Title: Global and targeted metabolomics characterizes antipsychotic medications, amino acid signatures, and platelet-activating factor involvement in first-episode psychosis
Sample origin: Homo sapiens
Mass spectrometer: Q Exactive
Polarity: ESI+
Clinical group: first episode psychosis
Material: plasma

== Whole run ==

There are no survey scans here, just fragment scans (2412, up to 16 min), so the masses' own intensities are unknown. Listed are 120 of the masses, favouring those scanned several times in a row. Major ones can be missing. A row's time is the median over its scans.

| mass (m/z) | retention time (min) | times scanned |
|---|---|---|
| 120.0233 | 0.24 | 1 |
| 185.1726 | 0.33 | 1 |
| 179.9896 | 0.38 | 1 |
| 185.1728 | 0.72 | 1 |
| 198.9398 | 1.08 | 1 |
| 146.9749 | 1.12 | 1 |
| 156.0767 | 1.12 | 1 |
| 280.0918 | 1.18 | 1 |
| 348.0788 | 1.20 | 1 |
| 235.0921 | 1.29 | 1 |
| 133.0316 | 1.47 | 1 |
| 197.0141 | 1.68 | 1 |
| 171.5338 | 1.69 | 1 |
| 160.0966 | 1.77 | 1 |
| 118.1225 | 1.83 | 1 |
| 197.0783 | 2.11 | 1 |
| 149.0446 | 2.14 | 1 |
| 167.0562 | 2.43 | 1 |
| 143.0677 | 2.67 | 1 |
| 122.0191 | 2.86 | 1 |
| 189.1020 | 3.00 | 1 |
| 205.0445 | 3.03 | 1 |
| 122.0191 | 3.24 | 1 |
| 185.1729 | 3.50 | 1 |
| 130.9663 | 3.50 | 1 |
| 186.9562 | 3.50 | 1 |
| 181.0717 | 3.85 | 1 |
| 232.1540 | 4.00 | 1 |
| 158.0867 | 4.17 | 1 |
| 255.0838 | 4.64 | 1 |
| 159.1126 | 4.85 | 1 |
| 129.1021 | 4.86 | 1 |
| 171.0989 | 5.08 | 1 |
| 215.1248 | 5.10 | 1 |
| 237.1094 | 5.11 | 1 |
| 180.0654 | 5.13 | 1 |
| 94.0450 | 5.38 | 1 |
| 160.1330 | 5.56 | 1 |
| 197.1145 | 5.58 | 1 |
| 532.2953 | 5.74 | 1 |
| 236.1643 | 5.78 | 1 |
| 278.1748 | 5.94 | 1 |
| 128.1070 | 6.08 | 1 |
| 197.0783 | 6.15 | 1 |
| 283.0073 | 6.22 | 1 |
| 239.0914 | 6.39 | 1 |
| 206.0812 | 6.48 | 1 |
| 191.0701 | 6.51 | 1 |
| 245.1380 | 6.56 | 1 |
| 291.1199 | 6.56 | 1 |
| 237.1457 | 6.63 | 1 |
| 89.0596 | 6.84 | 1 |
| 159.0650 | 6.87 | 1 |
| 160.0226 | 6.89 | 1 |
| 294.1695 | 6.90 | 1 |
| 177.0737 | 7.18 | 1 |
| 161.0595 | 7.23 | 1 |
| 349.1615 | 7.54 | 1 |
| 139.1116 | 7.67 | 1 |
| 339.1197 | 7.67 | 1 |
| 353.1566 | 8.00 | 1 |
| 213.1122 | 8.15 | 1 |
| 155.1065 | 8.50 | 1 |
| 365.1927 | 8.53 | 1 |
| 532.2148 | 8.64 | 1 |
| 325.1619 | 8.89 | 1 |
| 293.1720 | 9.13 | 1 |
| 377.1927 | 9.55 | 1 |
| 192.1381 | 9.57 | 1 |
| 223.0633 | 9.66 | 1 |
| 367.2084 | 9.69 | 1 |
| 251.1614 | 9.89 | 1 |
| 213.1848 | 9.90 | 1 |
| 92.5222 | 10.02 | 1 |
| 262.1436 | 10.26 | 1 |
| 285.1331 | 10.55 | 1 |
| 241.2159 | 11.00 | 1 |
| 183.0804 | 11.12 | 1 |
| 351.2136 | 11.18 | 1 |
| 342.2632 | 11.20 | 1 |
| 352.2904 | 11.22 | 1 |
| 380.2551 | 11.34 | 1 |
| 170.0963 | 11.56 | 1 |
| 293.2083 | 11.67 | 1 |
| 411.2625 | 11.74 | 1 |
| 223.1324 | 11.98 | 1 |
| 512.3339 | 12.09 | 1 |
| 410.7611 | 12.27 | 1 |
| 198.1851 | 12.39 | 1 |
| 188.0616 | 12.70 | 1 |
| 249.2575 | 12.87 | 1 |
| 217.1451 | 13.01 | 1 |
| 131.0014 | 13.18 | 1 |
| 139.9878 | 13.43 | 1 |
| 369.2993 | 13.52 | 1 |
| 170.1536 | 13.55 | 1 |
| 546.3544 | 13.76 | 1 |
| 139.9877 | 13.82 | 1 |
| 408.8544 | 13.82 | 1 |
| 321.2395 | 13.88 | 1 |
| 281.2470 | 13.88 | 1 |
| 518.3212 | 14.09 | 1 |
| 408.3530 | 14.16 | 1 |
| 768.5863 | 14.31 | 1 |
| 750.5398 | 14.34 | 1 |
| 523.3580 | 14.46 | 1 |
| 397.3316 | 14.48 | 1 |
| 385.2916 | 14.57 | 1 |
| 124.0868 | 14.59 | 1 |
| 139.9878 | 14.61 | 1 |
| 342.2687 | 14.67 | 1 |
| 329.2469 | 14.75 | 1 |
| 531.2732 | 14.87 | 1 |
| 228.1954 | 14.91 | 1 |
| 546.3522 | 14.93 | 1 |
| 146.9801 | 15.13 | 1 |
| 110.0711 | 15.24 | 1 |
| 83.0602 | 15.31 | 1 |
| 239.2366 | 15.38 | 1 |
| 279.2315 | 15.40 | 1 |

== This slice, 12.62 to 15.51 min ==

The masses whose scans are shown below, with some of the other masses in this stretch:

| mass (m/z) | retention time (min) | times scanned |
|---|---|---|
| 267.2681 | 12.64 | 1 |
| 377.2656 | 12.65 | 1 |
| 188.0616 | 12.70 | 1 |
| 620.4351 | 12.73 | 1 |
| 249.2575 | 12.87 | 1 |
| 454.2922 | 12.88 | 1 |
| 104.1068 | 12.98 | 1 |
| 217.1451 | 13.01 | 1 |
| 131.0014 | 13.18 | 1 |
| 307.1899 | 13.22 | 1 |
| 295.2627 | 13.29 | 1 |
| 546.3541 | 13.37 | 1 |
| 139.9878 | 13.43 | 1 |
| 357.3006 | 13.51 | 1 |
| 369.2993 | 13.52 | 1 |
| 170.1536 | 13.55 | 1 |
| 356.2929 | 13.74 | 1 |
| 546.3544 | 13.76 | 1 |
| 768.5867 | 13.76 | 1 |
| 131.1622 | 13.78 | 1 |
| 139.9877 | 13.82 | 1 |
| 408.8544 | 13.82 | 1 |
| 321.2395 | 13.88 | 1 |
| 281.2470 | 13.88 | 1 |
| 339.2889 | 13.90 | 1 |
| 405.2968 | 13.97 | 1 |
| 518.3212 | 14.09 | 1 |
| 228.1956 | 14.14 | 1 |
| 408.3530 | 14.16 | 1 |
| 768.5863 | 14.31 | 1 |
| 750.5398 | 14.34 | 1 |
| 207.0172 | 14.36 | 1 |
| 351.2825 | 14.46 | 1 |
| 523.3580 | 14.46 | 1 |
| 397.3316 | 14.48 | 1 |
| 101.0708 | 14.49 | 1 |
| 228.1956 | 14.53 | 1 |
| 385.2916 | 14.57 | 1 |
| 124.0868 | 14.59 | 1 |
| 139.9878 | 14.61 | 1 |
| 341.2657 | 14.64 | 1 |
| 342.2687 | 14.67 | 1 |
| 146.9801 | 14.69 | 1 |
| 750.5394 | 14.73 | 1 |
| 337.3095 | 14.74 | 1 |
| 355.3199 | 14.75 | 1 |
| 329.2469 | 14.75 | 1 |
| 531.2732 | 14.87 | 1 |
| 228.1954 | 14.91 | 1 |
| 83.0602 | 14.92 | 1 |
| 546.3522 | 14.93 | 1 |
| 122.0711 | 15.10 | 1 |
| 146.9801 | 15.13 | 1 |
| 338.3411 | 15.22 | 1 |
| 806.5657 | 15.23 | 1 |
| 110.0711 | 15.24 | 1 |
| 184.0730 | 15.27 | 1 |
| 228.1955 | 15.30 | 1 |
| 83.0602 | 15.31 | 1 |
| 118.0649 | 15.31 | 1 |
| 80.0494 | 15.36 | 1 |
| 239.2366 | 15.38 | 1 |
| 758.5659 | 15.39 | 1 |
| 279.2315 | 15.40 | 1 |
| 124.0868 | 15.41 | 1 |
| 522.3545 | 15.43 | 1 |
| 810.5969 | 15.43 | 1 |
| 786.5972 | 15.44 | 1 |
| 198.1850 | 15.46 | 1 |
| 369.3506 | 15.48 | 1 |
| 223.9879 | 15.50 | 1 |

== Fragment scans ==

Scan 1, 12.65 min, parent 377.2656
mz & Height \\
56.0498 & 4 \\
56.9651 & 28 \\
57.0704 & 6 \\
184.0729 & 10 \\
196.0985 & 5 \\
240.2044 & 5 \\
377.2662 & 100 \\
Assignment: Fragments with one fitting formula: 57.0704 C4H9+, 56.0498 C3H6N+. No confident formula. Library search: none.

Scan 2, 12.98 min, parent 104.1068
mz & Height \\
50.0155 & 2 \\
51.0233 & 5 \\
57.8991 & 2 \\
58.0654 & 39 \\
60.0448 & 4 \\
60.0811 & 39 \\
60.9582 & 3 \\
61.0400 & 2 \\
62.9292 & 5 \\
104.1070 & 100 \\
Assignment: Best structure, with high confidence: Choline, C[N+](C)(C)CCO (C5H14NO, [M]+). Confidence 0.94. Likely class: Organonitrogen compounds.
Peak assignments: m/z 58.0654 C3H8N+ dimethyliminium; m/z 60.0448 C2H6NO+ (C3H8 lost); m/z 60.0811 C3H10N+ protonated trimethylamine; m/z 104.1070 C5H14NO+ precursor
Possible structures for C5H14NO [M]+ (probability): Choline, C[N+](C)(C)CCO 94%; not listed 6%

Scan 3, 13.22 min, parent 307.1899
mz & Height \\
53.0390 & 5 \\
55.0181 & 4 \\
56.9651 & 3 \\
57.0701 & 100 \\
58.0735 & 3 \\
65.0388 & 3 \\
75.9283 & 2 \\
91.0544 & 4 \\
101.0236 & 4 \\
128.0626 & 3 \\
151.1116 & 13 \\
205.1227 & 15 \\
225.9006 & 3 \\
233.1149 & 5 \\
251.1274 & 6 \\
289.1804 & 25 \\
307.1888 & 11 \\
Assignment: The ion is C18H27O4+. Confidence 0.99.
Peak assignments: m/z 53.0390 C4H5+; m/z 57.0701 C4H9+; m/z 91.0544 C7H7+; m/z 151.1116 C10H15O+; m/z 205.1227 C13H17O2+; m/z 251.1274 C14H19O4+ (C4H8 lost); m/z 289.1804 C18H25O3+ (H2O lost); m/z 307.1888 C18H27O4+ precursor

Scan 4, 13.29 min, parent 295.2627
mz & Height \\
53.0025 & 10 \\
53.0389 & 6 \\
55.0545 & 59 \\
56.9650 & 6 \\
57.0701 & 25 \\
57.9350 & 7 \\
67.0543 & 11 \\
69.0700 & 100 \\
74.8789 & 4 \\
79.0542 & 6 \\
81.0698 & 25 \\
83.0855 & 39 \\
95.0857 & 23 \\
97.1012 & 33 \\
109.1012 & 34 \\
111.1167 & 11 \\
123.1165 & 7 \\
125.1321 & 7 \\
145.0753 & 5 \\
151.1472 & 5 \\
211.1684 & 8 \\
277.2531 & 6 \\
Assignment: The ion is C19H35O2+. Confidence 1.00.
Peak assignments: m/z 53.0025 C3HO+; m/z 53.0389 C4H5+; m/z 55.0545 C4H7+; m/z 57.0701 C4H9+; m/z 67.0543 C5H7+; m/z 69.0700 C5H9+; m/z 79.0542 C6H7+; m/z 81.0698 C6H9+; m/z 83.0855 C6H11+; m/z 95.0857 C7H11+; m/z 97.1012 C7H13+; m/z 109.1012 C8H13+; m/z 111.1167 C8H15+; m/z 123.1165 C9H15+; m/z 125.1321 C9H17+; m/z 151.1472 C11H19+; m/z 211.1684 C13H23O2+ (C6H12 lost); m/z 277.2531 C19H33O+ (H2O lost)

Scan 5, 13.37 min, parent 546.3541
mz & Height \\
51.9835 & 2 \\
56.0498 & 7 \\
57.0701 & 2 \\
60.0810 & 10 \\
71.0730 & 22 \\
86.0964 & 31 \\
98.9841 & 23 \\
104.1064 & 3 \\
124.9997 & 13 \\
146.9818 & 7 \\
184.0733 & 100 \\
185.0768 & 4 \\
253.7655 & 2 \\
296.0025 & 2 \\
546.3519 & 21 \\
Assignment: The ion is C26H54NNaO7P+. Confidence 0.91. Likely class: Glycerophospholipids. This ion alone may not settle the call.
Peak assignments: m/z 56.0498 C3H6N+; m/z 60.0810 C3H10N+; m/z 86.0964 C5H12N+; m/z 146.9818 C2H5NaO4P+; m/z 546.3519 C26H54NNaO7P+ precursor

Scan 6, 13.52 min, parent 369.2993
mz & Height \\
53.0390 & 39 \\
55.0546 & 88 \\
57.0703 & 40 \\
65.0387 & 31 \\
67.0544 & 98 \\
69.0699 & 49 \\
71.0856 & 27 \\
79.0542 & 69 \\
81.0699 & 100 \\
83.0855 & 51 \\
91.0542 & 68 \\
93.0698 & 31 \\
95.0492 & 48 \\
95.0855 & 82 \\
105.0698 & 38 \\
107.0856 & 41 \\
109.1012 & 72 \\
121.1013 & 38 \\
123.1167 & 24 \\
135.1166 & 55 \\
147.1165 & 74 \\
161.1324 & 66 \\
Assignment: The ion is C22H41O4+. Confidence 0.95.
Peak assignments: m/z 53.0390 C4H5+; m/z 55.0546 C4H7+; m/z 57.0703 C4H9+; m/z 65.0387 C5H5+; m/z 67.0544 C5H7+; m/z 69.0699 C5H9+; m/z 71.0856 C5H11+; m/z 79.0542 C6H7+; m/z 81.0699 C6H9+; m/z 83.0855 C6H11+; m/z 91.0542 C7H7+; m/z 93.0698 C7H9+; m/z 95.0492 C6H7O+; m/z 95.0855 C7H11+; m/z 105.0698 C8H9+; m/z 107.0856 C8H11+; m/z 109.1012 C8H13+; m/z 121.1013 C9H13+; m/z 123.1167 C9H15+; m/z 135.1166 C10H15+; m/z 147.1165 C11H15+; m/z 161.1324 C12H17+

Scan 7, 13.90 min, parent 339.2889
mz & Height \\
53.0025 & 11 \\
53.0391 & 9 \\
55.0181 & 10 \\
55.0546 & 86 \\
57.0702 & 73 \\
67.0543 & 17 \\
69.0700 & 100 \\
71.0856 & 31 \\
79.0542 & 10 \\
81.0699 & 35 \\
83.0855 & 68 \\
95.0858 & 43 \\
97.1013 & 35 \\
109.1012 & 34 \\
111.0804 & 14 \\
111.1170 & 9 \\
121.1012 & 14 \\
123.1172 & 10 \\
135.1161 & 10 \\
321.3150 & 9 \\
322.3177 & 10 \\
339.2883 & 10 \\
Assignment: The ion is C21H39O3+. Confidence 1.00.
Peak assignments: m/z 53.0025 C3HO+; m/z 53.0391 C4H5+; m/z 55.0181 C3H3O+; m/z 55.0546 C4H7+; m/z 57.0702 C4H9+; m/z 67.0543 C5H7+; m/z 69.0700 C5H9+; m/z 71.0856 C5H11+; m/z 79.0542 C6H7+; m/z 81.0699 C6H9+; m/z 83.0855 C6H11+; m/z 95.0858 C7H11+; m/z 97.1013 C7H13+; m/z 109.1012 C8H13+; m/z 111.0804 C7H11O+; m/z 111.1170 C8H15+; m/z 121.1012 C9H13+; m/z 123.1172 C9H15+; m/z 135.1161 C10H15+; m/z 339.2883 C21H39O3+ precursor

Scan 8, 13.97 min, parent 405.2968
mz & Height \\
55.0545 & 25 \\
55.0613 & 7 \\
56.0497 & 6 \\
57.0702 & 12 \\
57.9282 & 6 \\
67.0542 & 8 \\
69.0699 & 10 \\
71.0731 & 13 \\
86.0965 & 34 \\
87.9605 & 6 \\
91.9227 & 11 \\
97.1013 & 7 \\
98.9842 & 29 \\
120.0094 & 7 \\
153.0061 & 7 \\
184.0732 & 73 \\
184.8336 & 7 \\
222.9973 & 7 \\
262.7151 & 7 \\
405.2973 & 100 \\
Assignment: Fragments with one fitting formula: 97.1013 C7H13+, 86.0965 C5H12N+, 69.0699 C5H9+, 67.0542 C5H7+, 57.0702 C4H9+, 56.0497 C3H6N+, 55.0545 C4H7+. No confident formula. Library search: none.

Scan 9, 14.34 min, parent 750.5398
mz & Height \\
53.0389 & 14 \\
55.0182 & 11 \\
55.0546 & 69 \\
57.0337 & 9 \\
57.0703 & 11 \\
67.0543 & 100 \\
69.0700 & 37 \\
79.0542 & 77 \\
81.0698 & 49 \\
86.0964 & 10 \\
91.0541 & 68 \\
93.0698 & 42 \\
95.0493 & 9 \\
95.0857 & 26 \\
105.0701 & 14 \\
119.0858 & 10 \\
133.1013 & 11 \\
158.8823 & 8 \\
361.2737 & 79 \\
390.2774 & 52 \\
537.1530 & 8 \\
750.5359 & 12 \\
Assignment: The ion is C43H77NO7P+. Confidence 0.96.
Peak assignments: m/z 53.0389 C4H5+; m/z 55.0182 C3H3O+; m/z 55.0546 C4H7+; m/z 57.0337 C3H5O+; m/z 57.0703 C4H9+; m/z 67.0543 C5H7+; m/z 69.0700 C5H9+; m/z 79.0542 C6H7+; m/z 81.0698 C6H9+; m/z 86.0964 C5H12N+; m/z 91.0541 C7H7+; m/z 93.0698 C7H9+; m/z 95.0493 C6H7O+; m/z 95.0857 C7H11+; m/z 105.0701 C8H9+; m/z 119.0858 C9H11+; m/z 133.1013 C10H13+; m/z 361.2737 C23H37O3+; m/z 750.5359 C43H77NO7P+ precursor

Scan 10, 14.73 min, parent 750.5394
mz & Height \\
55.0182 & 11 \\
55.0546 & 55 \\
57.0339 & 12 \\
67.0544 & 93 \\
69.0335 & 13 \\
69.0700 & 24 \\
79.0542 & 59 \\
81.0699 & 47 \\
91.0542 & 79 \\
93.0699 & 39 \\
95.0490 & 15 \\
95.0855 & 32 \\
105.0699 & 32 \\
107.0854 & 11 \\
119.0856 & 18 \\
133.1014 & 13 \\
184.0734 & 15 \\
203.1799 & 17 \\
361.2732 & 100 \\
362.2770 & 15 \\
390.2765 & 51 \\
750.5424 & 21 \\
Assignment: The ion is C43H77NO7P+. Confidence 0.96. Likely class: Glycerophospholipids.
Peak assignments: m/z 55.0182 C3H3O+; m/z 55.0546 C4H7+; m/z 57.0339 C3H5O+; m/z 67.0544 C5H7+; m/z 69.0335 C4H5O+; m/z 69.0700 C5H9+; m/z 79.0542 C6H7+; m/z 81.0699 C6H9+; m/z 91.0542 C7H7+; m/z 93.0699 C7H9+; m/z 95.0490 C6H7O+; m/z 95.0855 C7H11+; m/z 105.0699 C8H9+; m/z 107.0854 C8H11+; m/z 119.0856 C9H11+; m/z 133.1014 C10H13+; m/z 184.0734 C5H15NO4P+; m/z 203.1799 C15H23+; m/z 361.2732 C23H37O3+; m/z 390.2765 C20H41NO4P+; m/z 750.5424 C43H77NO7P+ precursor

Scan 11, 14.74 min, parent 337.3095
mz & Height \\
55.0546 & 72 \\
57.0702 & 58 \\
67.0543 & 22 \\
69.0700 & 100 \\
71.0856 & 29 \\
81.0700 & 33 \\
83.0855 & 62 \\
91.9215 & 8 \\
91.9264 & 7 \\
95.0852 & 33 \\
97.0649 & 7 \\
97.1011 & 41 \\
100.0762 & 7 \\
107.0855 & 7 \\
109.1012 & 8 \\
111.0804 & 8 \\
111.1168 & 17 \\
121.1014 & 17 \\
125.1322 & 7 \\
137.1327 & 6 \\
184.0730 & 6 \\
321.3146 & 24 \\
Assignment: The ion is C22H41O2+. Confidence 1.00.
Peak assignments: m/z 55.0546 C4H7+; m/z 57.0702 C4H9+; m/z 67.0543 C5H7+; m/z 69.0700 C5H9+; m/z 71.0856 C5H11+; m/z 81.0700 C6H9+; m/z 83.0855 C6H11+; m/z 95.0852 C7H11+; m/z 97.0649 C6H9O+; m/z 97.1011 C7H13+; m/z 107.0855 C8H11+; m/z 109.1012 C8H13+; m/z 111.0804 C7H11O+; m/z 111.1168 C8H15+; m/z 121.1014 C9H13+; m/z 125.1322 C9H17+; m/z 137.1327 C10H17+

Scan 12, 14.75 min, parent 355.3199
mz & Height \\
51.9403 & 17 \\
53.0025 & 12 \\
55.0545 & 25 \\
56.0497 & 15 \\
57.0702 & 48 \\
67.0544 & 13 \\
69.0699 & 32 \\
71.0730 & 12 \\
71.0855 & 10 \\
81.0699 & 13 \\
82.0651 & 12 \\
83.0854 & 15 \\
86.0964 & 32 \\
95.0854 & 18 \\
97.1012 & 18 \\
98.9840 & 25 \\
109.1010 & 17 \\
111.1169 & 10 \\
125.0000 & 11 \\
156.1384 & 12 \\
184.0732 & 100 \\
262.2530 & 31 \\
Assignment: Fragments with one fitting formula: 111.1169 C8H15+, 109.1010 C8H13+, 97.1012 C7H13+, 95.0854 C7H11+, 86.0964 C5H12N+, 83.0854 C6H11+, 82.0651 C5H8N+, 81.0699 C6H9+, 71.0855 C5H11+, 69.0699 C5H9+, 67.0544 C5H7+, 57.0702 C4H9+, 56.0497 C3H6N+, 55.0545 C4H7+. No confident formula. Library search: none.

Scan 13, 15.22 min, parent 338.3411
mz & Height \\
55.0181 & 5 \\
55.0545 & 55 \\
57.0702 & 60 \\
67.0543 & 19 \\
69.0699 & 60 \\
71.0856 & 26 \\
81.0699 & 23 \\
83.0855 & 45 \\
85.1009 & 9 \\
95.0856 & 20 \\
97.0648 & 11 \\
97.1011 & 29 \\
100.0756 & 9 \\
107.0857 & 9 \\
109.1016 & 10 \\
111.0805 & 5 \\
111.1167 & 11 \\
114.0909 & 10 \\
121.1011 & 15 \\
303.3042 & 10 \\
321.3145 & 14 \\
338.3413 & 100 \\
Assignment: Lipid FA 22:1 amide (C22H43NO, [M+H]+), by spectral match. Double-bond position and branching are not determined. Belongs to fatty acid amide.
Peak assignments: m/z 55.0545 C4H7+; m/z 57.0702 C4H9+; m/z 67.0543 C5H7+; m/z 69.0699 C5H9+; m/z 71.0856 C5H11+; m/z 81.0699 C6H9+; m/z 83.0855 C6H11+; m/z 85.1009 C6H13+; m/z 95.0856 C7H11+; m/z 97.0648 C6H9O+; m/z 97.1011 C7H13+; m/z 100.0756 C5H10NO+; m/z 107.0857 C8H11+; m/z 109.1016 C8H13+; m/z 111.0805 C7H11O+; m/z 111.1167 C8H15+; m/z 114.0909 C6H12NO+; m/z 121.1011 C9H13+; m/z 338.3413 C22H44NO+ precursor

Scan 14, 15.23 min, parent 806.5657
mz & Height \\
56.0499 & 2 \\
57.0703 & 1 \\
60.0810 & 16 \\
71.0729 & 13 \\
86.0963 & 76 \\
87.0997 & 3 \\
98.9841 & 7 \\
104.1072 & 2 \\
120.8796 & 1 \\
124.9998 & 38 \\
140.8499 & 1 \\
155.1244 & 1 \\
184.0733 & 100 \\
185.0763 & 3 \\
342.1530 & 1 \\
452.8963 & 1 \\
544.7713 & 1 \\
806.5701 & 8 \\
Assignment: PC 38:6, C46H80NO8P, [M+H]+; phosphatidylcholine by its class-specific fragments.
Peak assignments: m/z 60.0810 C3H10N+; m/z 86.0963 C5H12N+; m/z 98.9841 H4O4P+; m/z 124.9998 C2H6O4P+; m/z 184.0733 C5H15NO4P+; m/z 806.5701 C46H81NO8P+ precursor

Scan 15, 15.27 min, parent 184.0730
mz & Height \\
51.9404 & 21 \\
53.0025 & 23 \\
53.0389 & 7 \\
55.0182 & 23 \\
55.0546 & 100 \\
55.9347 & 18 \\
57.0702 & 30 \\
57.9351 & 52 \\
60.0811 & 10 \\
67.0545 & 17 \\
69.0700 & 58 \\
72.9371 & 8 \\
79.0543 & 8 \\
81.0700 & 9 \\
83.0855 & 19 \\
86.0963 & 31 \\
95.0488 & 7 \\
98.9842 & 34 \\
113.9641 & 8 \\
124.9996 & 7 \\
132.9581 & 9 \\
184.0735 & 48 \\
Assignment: The ion is C5H15NO4P+. May be an in-source fragment. Confidence 0.98.
Peak assignments: m/z 53.0025 C3HO+; m/z 53.0389 C4H5+; m/z 55.0182 C3H3O+; m/z 55.0546 C4H7+; m/z 57.0702 C4H9+; m/z 60.0811 C3H10N+; m/z 67.0545 C5H7+; m/z 69.0700 C5H9+; m/z 86.0963 C5H12N+ (H3PO4 lost); m/z 98.9842 H4O4P+ (C5H11N lost); m/z 124.9996 C2H6O4P+ (C3H9N lost); m/z 184.0735 C5H15NO4P+ precursor

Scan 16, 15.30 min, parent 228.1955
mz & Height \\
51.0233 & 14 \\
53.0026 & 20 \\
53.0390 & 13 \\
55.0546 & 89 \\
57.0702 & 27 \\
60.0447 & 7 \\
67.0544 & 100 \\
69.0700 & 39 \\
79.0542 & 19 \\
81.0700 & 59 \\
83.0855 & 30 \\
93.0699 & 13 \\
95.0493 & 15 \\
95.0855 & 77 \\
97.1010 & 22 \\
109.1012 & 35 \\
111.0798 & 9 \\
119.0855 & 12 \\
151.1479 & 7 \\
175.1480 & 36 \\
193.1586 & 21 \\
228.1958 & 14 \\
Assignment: The ion is C13H26NO2+. Confidence 1.00.
Peak assignments: m/z 51.0233 C4H3+; m/z 53.0026 C3HO+; m/z 53.0390 C4H5+; m/z 55.0546 C4H7+; m/z 57.0702 C4H9+; m/z 60.0447 C2H6NO+; m/z 67.0544 C5H7+; m/z 69.0700 C5H9+; m/z 79.0542 C6H7+; m/z 81.0700 C6H9+; m/z 83.0855 C6H11+; m/z 93.0699 C7H9+; m/z 95.0493 C6H7O+; m/z 95.0855 C7H11+; m/z 97.1010 C7H13+; m/z 109.1012 C8H13+; m/z 111.0798 C7H11O+; m/z 119.0855 C9H11+; m/z 151.1479 C11H19+ (C2H7NO2 lost); m/z 175.1480 C13H19+ (2 H2O + NH3 lost); m/z 193.1586 C13H21O+ (H2O + NH3 lost); m/z 228.1958 C13H26NO2+ precursor

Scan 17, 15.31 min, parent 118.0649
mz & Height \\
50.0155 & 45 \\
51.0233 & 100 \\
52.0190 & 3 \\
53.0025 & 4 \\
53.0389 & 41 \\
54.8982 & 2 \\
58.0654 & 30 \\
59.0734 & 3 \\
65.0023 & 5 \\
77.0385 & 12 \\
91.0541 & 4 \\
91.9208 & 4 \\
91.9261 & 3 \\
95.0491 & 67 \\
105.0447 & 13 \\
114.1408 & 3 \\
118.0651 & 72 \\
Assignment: The ion is C8H8N+. Confidence 0.99.
Peak assignments: m/z 50.0155 C4H2+•; m/z 51.0233 C4H3+ (C4H5N lost); m/z 53.0389 C4H5+ (C4H3N lost); m/z 77.0385 C6H5+ (C2H3N lost); m/z 91.0541 C7H7+ (HCN lost); m/z 118.0651 C8H8N+ precursor

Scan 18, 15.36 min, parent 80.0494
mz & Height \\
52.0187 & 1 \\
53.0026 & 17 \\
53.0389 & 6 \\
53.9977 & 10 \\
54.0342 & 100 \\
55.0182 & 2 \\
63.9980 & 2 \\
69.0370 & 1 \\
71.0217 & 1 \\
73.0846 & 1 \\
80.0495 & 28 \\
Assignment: The ion is C5H6N+. Confidence 0.99.
Peak assignments: m/z 53.0389 C4H5+ (HCN lost); m/z 54.0342 C3H4N+ (C2H2 lost); m/z 80.0495 C5H6N+ precursor

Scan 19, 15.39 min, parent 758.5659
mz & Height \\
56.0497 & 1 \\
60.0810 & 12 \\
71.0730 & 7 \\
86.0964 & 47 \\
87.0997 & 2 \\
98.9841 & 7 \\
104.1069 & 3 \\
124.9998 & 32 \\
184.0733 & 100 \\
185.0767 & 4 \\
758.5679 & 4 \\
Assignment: Fragments are those of a phosphatidylcholine. Mass fits PC 34:2, C42H80NO8P, as [M+H]+.
Peak assignments: m/z 60.0810 C3H10N+; m/z 86.0964 C5H12N+; m/z 98.9841 H4O4P+; m/z 124.9998 C2H6O4P+; m/z 184.0733 C5H15NO4P+; m/z 758.5679 C42H81NO8P+ precursor

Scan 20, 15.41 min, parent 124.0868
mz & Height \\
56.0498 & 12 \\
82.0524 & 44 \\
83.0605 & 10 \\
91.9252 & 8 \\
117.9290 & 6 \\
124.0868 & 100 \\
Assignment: Ion C6H10N3+, likely [M+H]+ of C6H9N3; structure open. Confidence 0.90.
Peak assignments: m/z 56.0498 C3H6N+ (C3H4N2 lost); m/z 83.0605 C4H7N2+ (C2H3N lost); m/z 124.0868 C6H10N3+ precursor
Possible structures for C6H9N3 [M+H]+ (probability): 3-imidazol-1-ylprop-1-en-2-amine, C=C(N)Cn1ccnc1 7%; N-(5-methylpyrazol-1-yl)ethanimine, CC=Nn1nccc1C 6%; 1,5,8,8a-tetrahydroimidazo[1,5-a]pyrazine, C1=NCC2CN=CN2C1 4%; not listed 83%

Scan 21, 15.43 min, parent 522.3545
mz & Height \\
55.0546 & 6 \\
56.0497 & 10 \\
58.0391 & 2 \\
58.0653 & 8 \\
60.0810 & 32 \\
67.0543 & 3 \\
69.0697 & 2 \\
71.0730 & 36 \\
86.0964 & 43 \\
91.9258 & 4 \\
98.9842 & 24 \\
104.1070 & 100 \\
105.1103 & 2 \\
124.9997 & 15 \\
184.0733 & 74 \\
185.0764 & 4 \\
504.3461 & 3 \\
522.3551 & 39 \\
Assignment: Level 3: LPC 18:1 | C26H52NO7P | [M+H]+. The chain is known only by its carbons and double bonds.
Peak assignments: m/z 55.0546 C4H7+; m/z 56.0497 C3H6N+; m/z 58.0653 C3H8N+; m/z 60.0810 C3H10N+; m/z 86.0964 C5H12N+; m/z 98.9842 H4O4P+; m/z 104.1070 C5H14NO+; m/z 124.9997 C2H6O4P+; m/z 184.0733 C5H15NO4P+; m/z 522.3551 C26H53NO7P+ precursor

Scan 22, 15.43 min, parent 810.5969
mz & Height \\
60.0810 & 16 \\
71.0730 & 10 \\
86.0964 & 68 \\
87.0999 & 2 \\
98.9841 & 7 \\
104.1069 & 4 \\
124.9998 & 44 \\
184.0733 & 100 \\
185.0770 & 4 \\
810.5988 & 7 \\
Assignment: Level 3: PC 38:4 | C46H84NO8P | [M+H]+.
Peak assignments: m/z 60.0810 C3H10N+; m/z 86.0964 C5H12N+; m/z 98.9841 H4O4P+; m/z 124.9998 C2H6O4P+; m/z 184.0733 C5H15NO4P+; m/z 810.5988 C46H85NO8P+ precursor

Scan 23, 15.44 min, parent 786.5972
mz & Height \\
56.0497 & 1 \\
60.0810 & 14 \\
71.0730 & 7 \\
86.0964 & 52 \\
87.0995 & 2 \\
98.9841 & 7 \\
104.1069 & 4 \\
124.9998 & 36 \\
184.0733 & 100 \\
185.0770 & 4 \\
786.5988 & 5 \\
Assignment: Level 3: PC 36:2 | C44H84NO8P | [M+H]+.
Peak assignments: m/z 60.0810 C3H10N+; m/z 86.0964 C5H12N+; m/z 98.9841 H4O4P+; m/z 124.9998 C2H6O4P+; m/z 184.0733 C5H15NO4P+; m/z 786.5988 C44H85NO8P+ precursor

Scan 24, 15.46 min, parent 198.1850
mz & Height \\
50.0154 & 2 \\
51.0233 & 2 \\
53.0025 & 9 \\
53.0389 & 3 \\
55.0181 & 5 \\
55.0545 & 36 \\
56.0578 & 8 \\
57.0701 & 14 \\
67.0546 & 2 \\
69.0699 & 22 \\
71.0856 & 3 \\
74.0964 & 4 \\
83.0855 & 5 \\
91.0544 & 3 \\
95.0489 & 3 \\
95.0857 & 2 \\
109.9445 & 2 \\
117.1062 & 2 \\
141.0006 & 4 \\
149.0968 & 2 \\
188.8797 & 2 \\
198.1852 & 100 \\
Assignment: The ion is C12H24NO+. Confidence 1.00.
Peak assignments: m/z 51.0233 C4H3+; m/z 53.0025 C3HO+; m/z 53.0389 C4H5+; m/z 55.0181 C3H3O+; m/z 55.0545 C4H7+; m/z 57.0701 C4H9+; m/z 67.0546 C5H7+; m/z 69.0699 C5H9+; m/z 71.0856 C5H11+; m/z 74.0964 C4H12N+; m/z 83.0855 C6H11+; m/z 91.0544 C7H7+; m/z 95.0489 C6H7O+; m/z 95.0857 C7H11+; m/z 198.1852 C12H24NO+ precursor

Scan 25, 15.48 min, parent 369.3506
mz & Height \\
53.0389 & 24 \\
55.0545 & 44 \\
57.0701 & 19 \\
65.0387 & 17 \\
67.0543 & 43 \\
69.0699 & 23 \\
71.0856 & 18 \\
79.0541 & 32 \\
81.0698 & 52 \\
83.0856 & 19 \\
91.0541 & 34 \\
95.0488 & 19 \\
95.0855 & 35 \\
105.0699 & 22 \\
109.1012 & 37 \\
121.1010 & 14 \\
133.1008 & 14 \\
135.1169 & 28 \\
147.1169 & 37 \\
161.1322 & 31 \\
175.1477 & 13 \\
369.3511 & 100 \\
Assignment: The ion is C27H45+. Confidence 1.00. Likely class: Steroids and steroid derivatives.
Peak assignments: m/z 53.0389 C4H5+; m/z 55.0545 C4H7+; m/z 57.0701 C4H9+; m/z 65.0387 C5H5+; m/z 67.0543 C5H7+; m/z 69.0699 C5H9+; m/z 71.0856 C5H11+; m/z 79.0541 C6H7+; m/z 81.0698 C6H9+; m/z 83.0856 C6H11+; m/z 91.0541 C7H7+; m/z 95.0855 C7H11+; m/z 105.0699 C8H9+; m/z 109.1012 C8H13+; m/z 121.1010 C9H13+; m/z 133.1008 C10H13+; m/z 135.1169 C10H15+; m/z 147.1169 C11H15+; m/z 161.1322 C12H17+; m/z 175.1477 C13H19+; m/z 369.3511 C27H45+ precursor

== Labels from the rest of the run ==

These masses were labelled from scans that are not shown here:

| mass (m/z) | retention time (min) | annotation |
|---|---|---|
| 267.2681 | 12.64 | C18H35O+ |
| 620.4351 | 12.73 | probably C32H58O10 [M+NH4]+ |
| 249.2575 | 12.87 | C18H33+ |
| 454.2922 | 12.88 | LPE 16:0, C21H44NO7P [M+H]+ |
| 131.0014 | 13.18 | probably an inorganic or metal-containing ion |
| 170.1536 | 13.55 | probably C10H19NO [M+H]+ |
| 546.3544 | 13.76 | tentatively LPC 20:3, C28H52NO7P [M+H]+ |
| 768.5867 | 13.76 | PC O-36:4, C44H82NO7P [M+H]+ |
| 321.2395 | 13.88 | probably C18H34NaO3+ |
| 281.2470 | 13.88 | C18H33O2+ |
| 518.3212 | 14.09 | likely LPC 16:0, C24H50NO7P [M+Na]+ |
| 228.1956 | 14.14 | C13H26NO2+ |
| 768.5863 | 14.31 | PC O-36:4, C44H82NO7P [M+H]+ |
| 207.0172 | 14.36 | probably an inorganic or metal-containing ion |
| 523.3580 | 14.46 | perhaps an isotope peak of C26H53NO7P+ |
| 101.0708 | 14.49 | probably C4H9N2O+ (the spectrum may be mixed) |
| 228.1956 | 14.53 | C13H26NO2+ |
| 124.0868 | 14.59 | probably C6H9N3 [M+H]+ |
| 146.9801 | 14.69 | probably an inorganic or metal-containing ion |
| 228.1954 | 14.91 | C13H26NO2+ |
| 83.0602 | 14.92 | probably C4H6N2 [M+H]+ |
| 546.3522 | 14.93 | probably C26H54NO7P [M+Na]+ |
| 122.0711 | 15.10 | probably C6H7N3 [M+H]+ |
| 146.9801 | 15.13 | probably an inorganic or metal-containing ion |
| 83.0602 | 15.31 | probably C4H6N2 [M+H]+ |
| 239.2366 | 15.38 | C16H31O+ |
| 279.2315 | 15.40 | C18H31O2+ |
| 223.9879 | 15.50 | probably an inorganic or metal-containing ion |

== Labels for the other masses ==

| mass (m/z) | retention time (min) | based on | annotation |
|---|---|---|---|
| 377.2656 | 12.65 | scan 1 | unassigned |
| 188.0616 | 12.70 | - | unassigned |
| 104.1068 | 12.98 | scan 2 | Choline, C5H14NO [M]+ |
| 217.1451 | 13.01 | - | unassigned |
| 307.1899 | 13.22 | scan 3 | C18H27O4+ |
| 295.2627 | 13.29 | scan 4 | C19H35O2+ |
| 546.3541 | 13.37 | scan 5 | probably C26H54NNaO7P+ |
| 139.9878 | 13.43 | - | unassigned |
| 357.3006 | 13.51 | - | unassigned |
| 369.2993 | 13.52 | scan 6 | C22H41O4+ |
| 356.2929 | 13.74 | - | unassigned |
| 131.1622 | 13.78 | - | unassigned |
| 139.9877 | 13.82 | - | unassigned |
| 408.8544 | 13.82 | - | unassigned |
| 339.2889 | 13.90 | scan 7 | C21H39O3+ |
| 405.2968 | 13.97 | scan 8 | unassigned |
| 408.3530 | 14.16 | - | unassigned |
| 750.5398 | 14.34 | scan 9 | C43H77NO7P+ |
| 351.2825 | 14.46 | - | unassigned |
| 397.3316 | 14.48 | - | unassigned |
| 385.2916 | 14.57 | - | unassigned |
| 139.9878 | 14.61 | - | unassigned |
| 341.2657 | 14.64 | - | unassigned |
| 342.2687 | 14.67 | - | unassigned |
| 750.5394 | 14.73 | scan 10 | C43H77NO7P+ |
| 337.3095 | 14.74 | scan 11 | C22H41O2+ |
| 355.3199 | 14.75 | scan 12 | unassigned |
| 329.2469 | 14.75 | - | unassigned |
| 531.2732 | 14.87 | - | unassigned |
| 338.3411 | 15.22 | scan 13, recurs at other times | putatively FA 22:1 amide, C22H43NO [M+H]+, usually a lab contaminant (perhaps background, or a peak's tail) |
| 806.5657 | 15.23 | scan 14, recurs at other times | PC 38:6, C46H80NO8P [M+H]+ (perhaps background, or a peak's tail) |
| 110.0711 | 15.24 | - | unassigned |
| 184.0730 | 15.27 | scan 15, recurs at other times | C5H15NO4P+ (perhaps background, or a peak's tail) |
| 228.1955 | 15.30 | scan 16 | C13H26NO2+ |
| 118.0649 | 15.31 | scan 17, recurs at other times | C8H8N+ (perhaps background, or a peak's tail) |
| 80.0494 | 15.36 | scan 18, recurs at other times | C5H6N+ (perhaps background, or a peak's tail) |
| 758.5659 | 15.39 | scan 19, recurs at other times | PC 34:2, C42H80NO8P [M+H]+ (perhaps background, or a peak's tail) |
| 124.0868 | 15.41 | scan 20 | probably C6H9N3 [M+H]+ |
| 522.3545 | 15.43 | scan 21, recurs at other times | LPC 18:1, C26H52NO7P [M+H]+ (perhaps background, or a peak's tail) |
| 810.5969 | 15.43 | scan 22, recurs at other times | PC 38:4, C46H84NO8P [M+H]+ (perhaps background, or a peak's tail) |
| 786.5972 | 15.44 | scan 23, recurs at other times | PC 36:2, C44H84NO8P [M+H]+ (perhaps background, or a peak's tail) |
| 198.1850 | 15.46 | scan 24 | C12H24NO+ |
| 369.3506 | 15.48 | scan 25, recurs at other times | C27H45+ (perhaps background, or a peak's tail) |